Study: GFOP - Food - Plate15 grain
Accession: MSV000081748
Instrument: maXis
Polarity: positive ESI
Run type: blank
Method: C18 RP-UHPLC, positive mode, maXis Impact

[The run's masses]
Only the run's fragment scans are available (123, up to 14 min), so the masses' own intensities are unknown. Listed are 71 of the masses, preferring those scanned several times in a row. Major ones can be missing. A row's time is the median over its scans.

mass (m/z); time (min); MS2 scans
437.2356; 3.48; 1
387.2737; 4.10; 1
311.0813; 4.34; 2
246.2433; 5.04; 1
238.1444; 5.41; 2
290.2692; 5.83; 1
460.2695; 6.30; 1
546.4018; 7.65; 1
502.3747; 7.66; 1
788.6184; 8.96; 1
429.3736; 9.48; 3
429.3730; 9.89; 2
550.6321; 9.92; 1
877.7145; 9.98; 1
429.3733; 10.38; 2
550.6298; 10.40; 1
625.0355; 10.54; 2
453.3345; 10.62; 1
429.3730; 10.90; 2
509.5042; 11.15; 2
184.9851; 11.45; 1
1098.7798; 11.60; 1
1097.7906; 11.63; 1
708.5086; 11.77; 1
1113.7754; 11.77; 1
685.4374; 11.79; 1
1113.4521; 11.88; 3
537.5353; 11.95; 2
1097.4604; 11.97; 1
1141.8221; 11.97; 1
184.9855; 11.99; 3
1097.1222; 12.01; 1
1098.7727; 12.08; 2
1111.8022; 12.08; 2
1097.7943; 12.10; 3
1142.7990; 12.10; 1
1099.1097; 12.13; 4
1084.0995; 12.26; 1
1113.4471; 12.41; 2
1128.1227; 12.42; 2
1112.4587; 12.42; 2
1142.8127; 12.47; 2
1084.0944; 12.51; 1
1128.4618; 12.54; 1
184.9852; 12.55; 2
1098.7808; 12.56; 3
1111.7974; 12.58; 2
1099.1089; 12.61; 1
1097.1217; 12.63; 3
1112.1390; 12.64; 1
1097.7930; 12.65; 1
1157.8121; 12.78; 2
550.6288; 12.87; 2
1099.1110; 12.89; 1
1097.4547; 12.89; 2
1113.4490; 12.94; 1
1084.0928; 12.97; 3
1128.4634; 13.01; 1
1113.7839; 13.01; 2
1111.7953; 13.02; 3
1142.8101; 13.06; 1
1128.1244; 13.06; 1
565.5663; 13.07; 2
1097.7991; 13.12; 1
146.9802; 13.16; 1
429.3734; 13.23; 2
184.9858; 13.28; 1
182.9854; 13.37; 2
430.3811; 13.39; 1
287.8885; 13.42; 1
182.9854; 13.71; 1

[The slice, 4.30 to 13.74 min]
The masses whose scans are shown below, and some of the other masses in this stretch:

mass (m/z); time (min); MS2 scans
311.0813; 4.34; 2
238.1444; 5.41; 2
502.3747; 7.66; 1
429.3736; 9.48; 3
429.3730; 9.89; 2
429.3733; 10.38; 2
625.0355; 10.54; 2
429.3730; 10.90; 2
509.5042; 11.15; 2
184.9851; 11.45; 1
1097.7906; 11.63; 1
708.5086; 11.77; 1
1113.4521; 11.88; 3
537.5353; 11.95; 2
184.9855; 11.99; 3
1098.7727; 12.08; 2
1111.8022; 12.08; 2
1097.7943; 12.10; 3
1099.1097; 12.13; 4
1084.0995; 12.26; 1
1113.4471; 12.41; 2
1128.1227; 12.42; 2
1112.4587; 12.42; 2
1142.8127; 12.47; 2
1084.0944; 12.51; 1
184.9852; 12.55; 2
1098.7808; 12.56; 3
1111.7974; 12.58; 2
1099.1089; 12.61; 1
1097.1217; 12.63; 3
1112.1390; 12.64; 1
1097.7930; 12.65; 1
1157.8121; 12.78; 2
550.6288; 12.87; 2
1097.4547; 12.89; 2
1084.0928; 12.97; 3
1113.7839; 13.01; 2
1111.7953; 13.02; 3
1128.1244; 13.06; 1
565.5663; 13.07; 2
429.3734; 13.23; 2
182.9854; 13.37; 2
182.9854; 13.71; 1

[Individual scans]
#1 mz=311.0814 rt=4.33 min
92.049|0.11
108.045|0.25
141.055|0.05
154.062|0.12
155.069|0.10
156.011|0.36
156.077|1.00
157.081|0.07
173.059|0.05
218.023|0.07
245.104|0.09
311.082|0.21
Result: Likely Sulfadimethoxine, COc1cc(NS(=O)(=O)c2ccc(N)cc2)nc(OC)n1 (C12H14N4O4S, [M+H]+). Class: Benzene and substituted derivatives.
Peak assignments: 92.049 C6H6N+ (*c1ccc(N)cc1) | 108.045 C6H6NO+ | 141.055 C7H9O3+ loss of C5H6N4OS | 154.062 C6H8N3O2+ (*Nc1cc(OC)nc(OC)n1) | 155.069 C8H11O3+ loss of C4H4N4OS | 156.011 C6H6NO2S+ (*S(=O)(=O)c1ccc(N)cc1) | 156.077 C6H10N3O2+ (*Nc1cc(OC)nc(OC)n1) | 218.023 C6H8N3O4S+ (*S(=O)(=O)Nc1cc(OC)nc(OC)n1) | 245.104 C12H13N4O2+ loss of H2O2S | 311.082 precursor
Ranked candidates for C12H14N4O4S [M+H]+: Sulfadimethoxine, COc1cc(NS(=O)(=O)c2ccc(N)cc2)nc(OC)n1 79% | sulphamoprine, COc1cc(OC)nc(NS(=O)(=O)c2ccc(N)cc2)n1 9% | Sulfadoxine, COc1ncnc(NS(=O)(=O)c2ccc(N)cc2)c1OC 5% | other 7%

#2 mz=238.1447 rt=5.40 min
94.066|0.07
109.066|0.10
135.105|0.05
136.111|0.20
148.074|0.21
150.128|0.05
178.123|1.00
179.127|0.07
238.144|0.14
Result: Likely formula C13H19NO3 ([M+H]+, ion C13H20NO3+).
Peak assignments: 109.066 C7H9O+ loss of C6H11NO2 | 136.111 C9H14N+ loss of C4H6O3 | 150.128 C10H16N+ loss of C3H4O3 | 178.123 C11H16NO+ loss of C2H4O2 | 238.144 precursor

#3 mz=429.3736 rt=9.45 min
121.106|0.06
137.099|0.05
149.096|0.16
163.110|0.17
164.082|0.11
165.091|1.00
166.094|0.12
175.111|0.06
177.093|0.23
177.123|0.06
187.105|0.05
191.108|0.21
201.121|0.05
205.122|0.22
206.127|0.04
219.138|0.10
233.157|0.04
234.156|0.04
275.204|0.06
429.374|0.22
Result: Composition C29H49O2+; not identified further. This scan alone may not settle the call.
Peak assignments: 149.096 C10H13O+ | 165.091 C10H13O2+ | 175.111 C12H15O+ | 205.122 C13H17O2+ | 219.138 C14H19O2+ | 429.374 precursor

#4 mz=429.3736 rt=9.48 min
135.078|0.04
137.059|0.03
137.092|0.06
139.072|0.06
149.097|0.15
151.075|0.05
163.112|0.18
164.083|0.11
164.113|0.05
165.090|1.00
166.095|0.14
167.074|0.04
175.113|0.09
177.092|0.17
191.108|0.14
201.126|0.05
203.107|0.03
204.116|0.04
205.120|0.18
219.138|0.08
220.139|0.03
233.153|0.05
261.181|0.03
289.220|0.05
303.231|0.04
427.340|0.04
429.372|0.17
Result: Composition C29H49O2+; not identified further. This scan alone may not settle the call.
Peak assignments: 151.075 C9H11O2+ | 163.112 C11H15O+ | 164.083 C10H12O2+• | 165.090 C10H13O2+ | 191.108 C12H15O2+ | 219.138 C14H19O2+ | 233.153 C15H21O2+ loss of C14H28 | 429.372 precursor

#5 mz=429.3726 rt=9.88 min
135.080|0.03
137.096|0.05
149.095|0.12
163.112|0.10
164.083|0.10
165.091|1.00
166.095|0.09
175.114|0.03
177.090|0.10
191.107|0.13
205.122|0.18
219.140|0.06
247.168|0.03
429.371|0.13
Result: Tentative composition C29H49O2+.
Peak assignments: 137.096 C9H13O+ | 149.095 C10H13O+ | 163.112 C11H15O+ | 164.083 C10H12O2+• | 165.091 C10H13O2+ | 177.090 C11H13O2+ | 191.107 C12H15O2+ | 205.122 C13H17O2+ | 429.371 precursor

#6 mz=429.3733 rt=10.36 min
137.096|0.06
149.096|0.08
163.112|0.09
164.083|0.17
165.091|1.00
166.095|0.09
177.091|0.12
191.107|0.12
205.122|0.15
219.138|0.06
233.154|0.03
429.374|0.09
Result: Likely formula C29H48O2 ([M+H]+, ion C29H49O2+). Class: Prenol lipids.
Peak assignments: 137.096 C9H13O+ | 149.096 C10H13O+ | 163.112 C11H15O+ | 164.083 C10H12O2+• | 165.091 C10H13O2+ | 177.091 C11H13O2+ | 191.107 C12H15O2+ | 205.122 C13H17O2+ | 219.138 C14H19O2+ | 429.374 precursor

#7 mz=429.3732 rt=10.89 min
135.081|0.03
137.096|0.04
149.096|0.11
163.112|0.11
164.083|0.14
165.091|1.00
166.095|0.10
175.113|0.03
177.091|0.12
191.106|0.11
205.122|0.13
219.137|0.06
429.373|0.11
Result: Likely formula C29H48O2 ([M+H]+, ion C29H49O2+). Class: Prenol lipids.
Peak assignments: 137.096 C9H13O+ | 149.096 C10H13O+ | 163.112 C11H15O+ | 164.083 C10H12O2+• | 165.091 C10H13O2+ | 177.091 C11H13O2+ | 191.106 C12H15O2+ | 205.122 C13H17O2+ | 219.137 C14H19O2+ | 429.373 precursor

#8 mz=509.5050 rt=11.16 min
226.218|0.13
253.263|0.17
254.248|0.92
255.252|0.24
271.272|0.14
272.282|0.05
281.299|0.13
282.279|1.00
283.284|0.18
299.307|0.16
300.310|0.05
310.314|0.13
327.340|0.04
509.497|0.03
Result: [M+H]+ of C32H64N2O2; a weak lead is N-[2-(tetradecanoylamino)ethyl]hexadecanamide, CCCCCCCCCCCCCCCC(=O)NCCNC(=O)CCCCCCCCCCCCC or something close to it.
Peak assignments: 253.263 C16H33N2+ | 254.248 C16H32NO+ | 282.279 C18H36NO+ | 299.307 C18H39N2O+

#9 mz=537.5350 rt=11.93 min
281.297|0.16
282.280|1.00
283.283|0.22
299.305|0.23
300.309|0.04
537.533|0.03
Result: [M+H]+ of C34H68N2O2; a weak lead is N-[2-(hexadecanoylamino)ethyl]hexadecanamide, CCCCCCCCCCCCCCCC(=O)NCCNC(=O)CCCCCCCCCCCCCCC or something close to it. Class: Fatty Acyls.
Peak assignments: 282.280 C18H36NO+ | 299.305 C18H39N2O+ | 537.533 precursor

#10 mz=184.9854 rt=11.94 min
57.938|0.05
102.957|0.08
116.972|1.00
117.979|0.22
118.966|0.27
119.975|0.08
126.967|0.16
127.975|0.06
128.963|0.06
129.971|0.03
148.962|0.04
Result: Reads as inorganic or metal-containing ion.

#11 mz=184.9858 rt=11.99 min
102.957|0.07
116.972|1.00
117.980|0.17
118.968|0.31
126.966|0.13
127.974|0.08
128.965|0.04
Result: Reads as inorganic or metal-containing ion.

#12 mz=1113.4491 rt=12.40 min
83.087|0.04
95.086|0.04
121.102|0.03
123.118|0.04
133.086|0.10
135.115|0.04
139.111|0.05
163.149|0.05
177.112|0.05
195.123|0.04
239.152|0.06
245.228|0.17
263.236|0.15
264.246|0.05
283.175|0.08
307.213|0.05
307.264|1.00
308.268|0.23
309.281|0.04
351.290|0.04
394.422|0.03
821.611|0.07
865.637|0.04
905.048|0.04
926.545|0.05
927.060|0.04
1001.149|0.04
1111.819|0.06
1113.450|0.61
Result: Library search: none. No formula scored well. By mass alone: 163.149 C12H19+, 133.086 C6H13O3+.

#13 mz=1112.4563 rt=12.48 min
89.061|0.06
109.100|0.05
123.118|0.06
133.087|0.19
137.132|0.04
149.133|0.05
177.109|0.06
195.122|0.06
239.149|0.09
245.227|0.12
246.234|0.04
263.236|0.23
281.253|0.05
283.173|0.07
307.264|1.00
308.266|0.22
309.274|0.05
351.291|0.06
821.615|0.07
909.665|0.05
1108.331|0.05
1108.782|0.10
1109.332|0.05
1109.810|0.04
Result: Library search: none. No formula scored well. By mass alone: 123.118 C9H15+, 109.100 C8H13+.

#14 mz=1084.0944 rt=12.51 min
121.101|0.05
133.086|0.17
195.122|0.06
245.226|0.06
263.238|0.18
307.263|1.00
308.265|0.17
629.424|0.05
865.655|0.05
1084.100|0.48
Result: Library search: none. No formula scored well. By mass alone: 133.086 C6H13O3+, 121.101 C9H13+.

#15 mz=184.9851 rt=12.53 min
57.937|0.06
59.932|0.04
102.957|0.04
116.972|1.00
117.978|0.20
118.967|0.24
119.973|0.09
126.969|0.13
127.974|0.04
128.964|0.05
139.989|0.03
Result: Reads as inorganic or metal-containing ion.

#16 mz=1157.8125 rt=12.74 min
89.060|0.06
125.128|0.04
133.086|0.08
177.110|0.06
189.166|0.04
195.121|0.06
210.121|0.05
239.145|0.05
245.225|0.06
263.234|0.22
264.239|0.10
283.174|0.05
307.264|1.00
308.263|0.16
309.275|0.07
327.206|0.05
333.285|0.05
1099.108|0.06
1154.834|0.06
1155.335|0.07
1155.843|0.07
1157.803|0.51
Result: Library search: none. No formula scored well. By mass alone: 133.086 C6H13O3+, 89.060 C4H9O2+.

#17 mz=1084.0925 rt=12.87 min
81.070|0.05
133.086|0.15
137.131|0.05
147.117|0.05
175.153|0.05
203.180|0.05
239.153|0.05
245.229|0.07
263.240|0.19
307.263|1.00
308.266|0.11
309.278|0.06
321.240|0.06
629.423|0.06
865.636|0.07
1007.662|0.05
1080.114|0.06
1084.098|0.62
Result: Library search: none. No formula scored well. By mass alone: 147.117 C11H15+, 133.086 C6H13O3+.

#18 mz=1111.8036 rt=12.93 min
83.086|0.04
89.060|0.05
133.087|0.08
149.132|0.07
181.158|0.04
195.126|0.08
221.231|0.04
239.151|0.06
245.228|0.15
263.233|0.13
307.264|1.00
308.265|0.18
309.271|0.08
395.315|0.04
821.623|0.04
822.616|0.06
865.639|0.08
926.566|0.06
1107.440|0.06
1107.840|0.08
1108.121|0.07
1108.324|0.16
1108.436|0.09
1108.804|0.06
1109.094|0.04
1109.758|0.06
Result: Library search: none. No formula scored well. By mass alone: 149.132 C11H17+, 133.087 C6H13O3+, 89.060 C4H9O2+.

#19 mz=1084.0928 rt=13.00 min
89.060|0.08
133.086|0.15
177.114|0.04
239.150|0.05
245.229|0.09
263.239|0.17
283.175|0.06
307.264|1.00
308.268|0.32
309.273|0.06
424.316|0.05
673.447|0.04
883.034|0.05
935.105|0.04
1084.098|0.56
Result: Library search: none. No formula scored well. By mass alone: 133.086 C6H13O3+, 89.060 C4H9O2+.

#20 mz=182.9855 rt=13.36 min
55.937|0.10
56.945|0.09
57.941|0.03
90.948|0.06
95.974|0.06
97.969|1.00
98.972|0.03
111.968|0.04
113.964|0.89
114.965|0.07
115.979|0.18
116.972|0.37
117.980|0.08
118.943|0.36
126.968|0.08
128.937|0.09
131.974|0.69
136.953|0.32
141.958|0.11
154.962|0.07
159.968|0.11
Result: Reads as inorganic or metal-containing ion.

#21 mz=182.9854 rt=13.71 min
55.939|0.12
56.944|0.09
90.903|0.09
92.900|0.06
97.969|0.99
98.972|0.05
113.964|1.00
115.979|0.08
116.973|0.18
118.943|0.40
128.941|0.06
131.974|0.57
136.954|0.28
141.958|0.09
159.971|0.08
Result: Reads as inorganic or metal-containing ion.

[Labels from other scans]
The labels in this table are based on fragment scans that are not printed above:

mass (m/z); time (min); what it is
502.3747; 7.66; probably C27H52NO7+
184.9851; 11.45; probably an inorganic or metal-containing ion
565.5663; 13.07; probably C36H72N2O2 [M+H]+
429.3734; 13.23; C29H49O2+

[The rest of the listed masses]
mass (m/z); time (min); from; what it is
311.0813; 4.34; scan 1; likely Sulfadimethoxine, C12H14N4O4S [M+H]+, often an added standard
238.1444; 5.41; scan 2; probably C13H19NO3 [M+H]+
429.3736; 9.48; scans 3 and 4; probably C29H49O2+
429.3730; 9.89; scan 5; tentatively C29H49O2+
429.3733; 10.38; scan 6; probably C29H48O2 [M+H]+
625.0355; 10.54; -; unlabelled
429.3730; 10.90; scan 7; probably C29H48O2 [M+H]+
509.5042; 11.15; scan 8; tentatively N-[2-(tetradecanoylamino)ethyl]hexadecanamide or an isomer, C32H64N2O2 [M+H]+, usually a lab contaminant
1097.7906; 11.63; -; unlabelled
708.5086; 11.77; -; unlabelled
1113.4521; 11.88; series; likely an ethoxylated polymer, in a series with steps of C2H4O
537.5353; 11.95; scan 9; tentatively N-[2-(hexadecanoylamino)ethyl]hexadecanamide or an isomer, C34H68N2O2 [M+H]+, usually a lab contaminant
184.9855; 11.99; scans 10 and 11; probably an inorganic or metal-containing ion
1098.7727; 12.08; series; likely an ethoxylated polymer, in a series with steps of C2H4O
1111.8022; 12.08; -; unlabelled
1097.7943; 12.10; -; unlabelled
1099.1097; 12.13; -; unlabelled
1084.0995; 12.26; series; likely an ethoxylated polymer, in a series with steps of C2H4O
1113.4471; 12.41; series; likely an ethoxylated polymer, in a series with steps of C2H4O
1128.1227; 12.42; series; likely an ethoxylated polymer, in a series with steps of C2H4O
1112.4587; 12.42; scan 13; unlabelled
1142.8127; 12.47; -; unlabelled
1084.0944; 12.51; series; likely an ethoxylated polymer, in a series with steps of C2H4O
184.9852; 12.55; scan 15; probably an inorganic or metal-containing ion
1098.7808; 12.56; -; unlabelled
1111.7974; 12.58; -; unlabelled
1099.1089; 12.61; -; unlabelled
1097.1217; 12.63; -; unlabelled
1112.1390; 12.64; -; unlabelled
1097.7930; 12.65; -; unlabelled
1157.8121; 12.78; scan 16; unlabelled
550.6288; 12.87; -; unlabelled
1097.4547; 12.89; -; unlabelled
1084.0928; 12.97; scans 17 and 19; unlabelled
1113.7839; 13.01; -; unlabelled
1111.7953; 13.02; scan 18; unlabelled
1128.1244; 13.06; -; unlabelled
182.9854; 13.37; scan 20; probably an inorganic or metal-containing ion
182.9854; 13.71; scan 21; probably an inorganic or metal-containing ion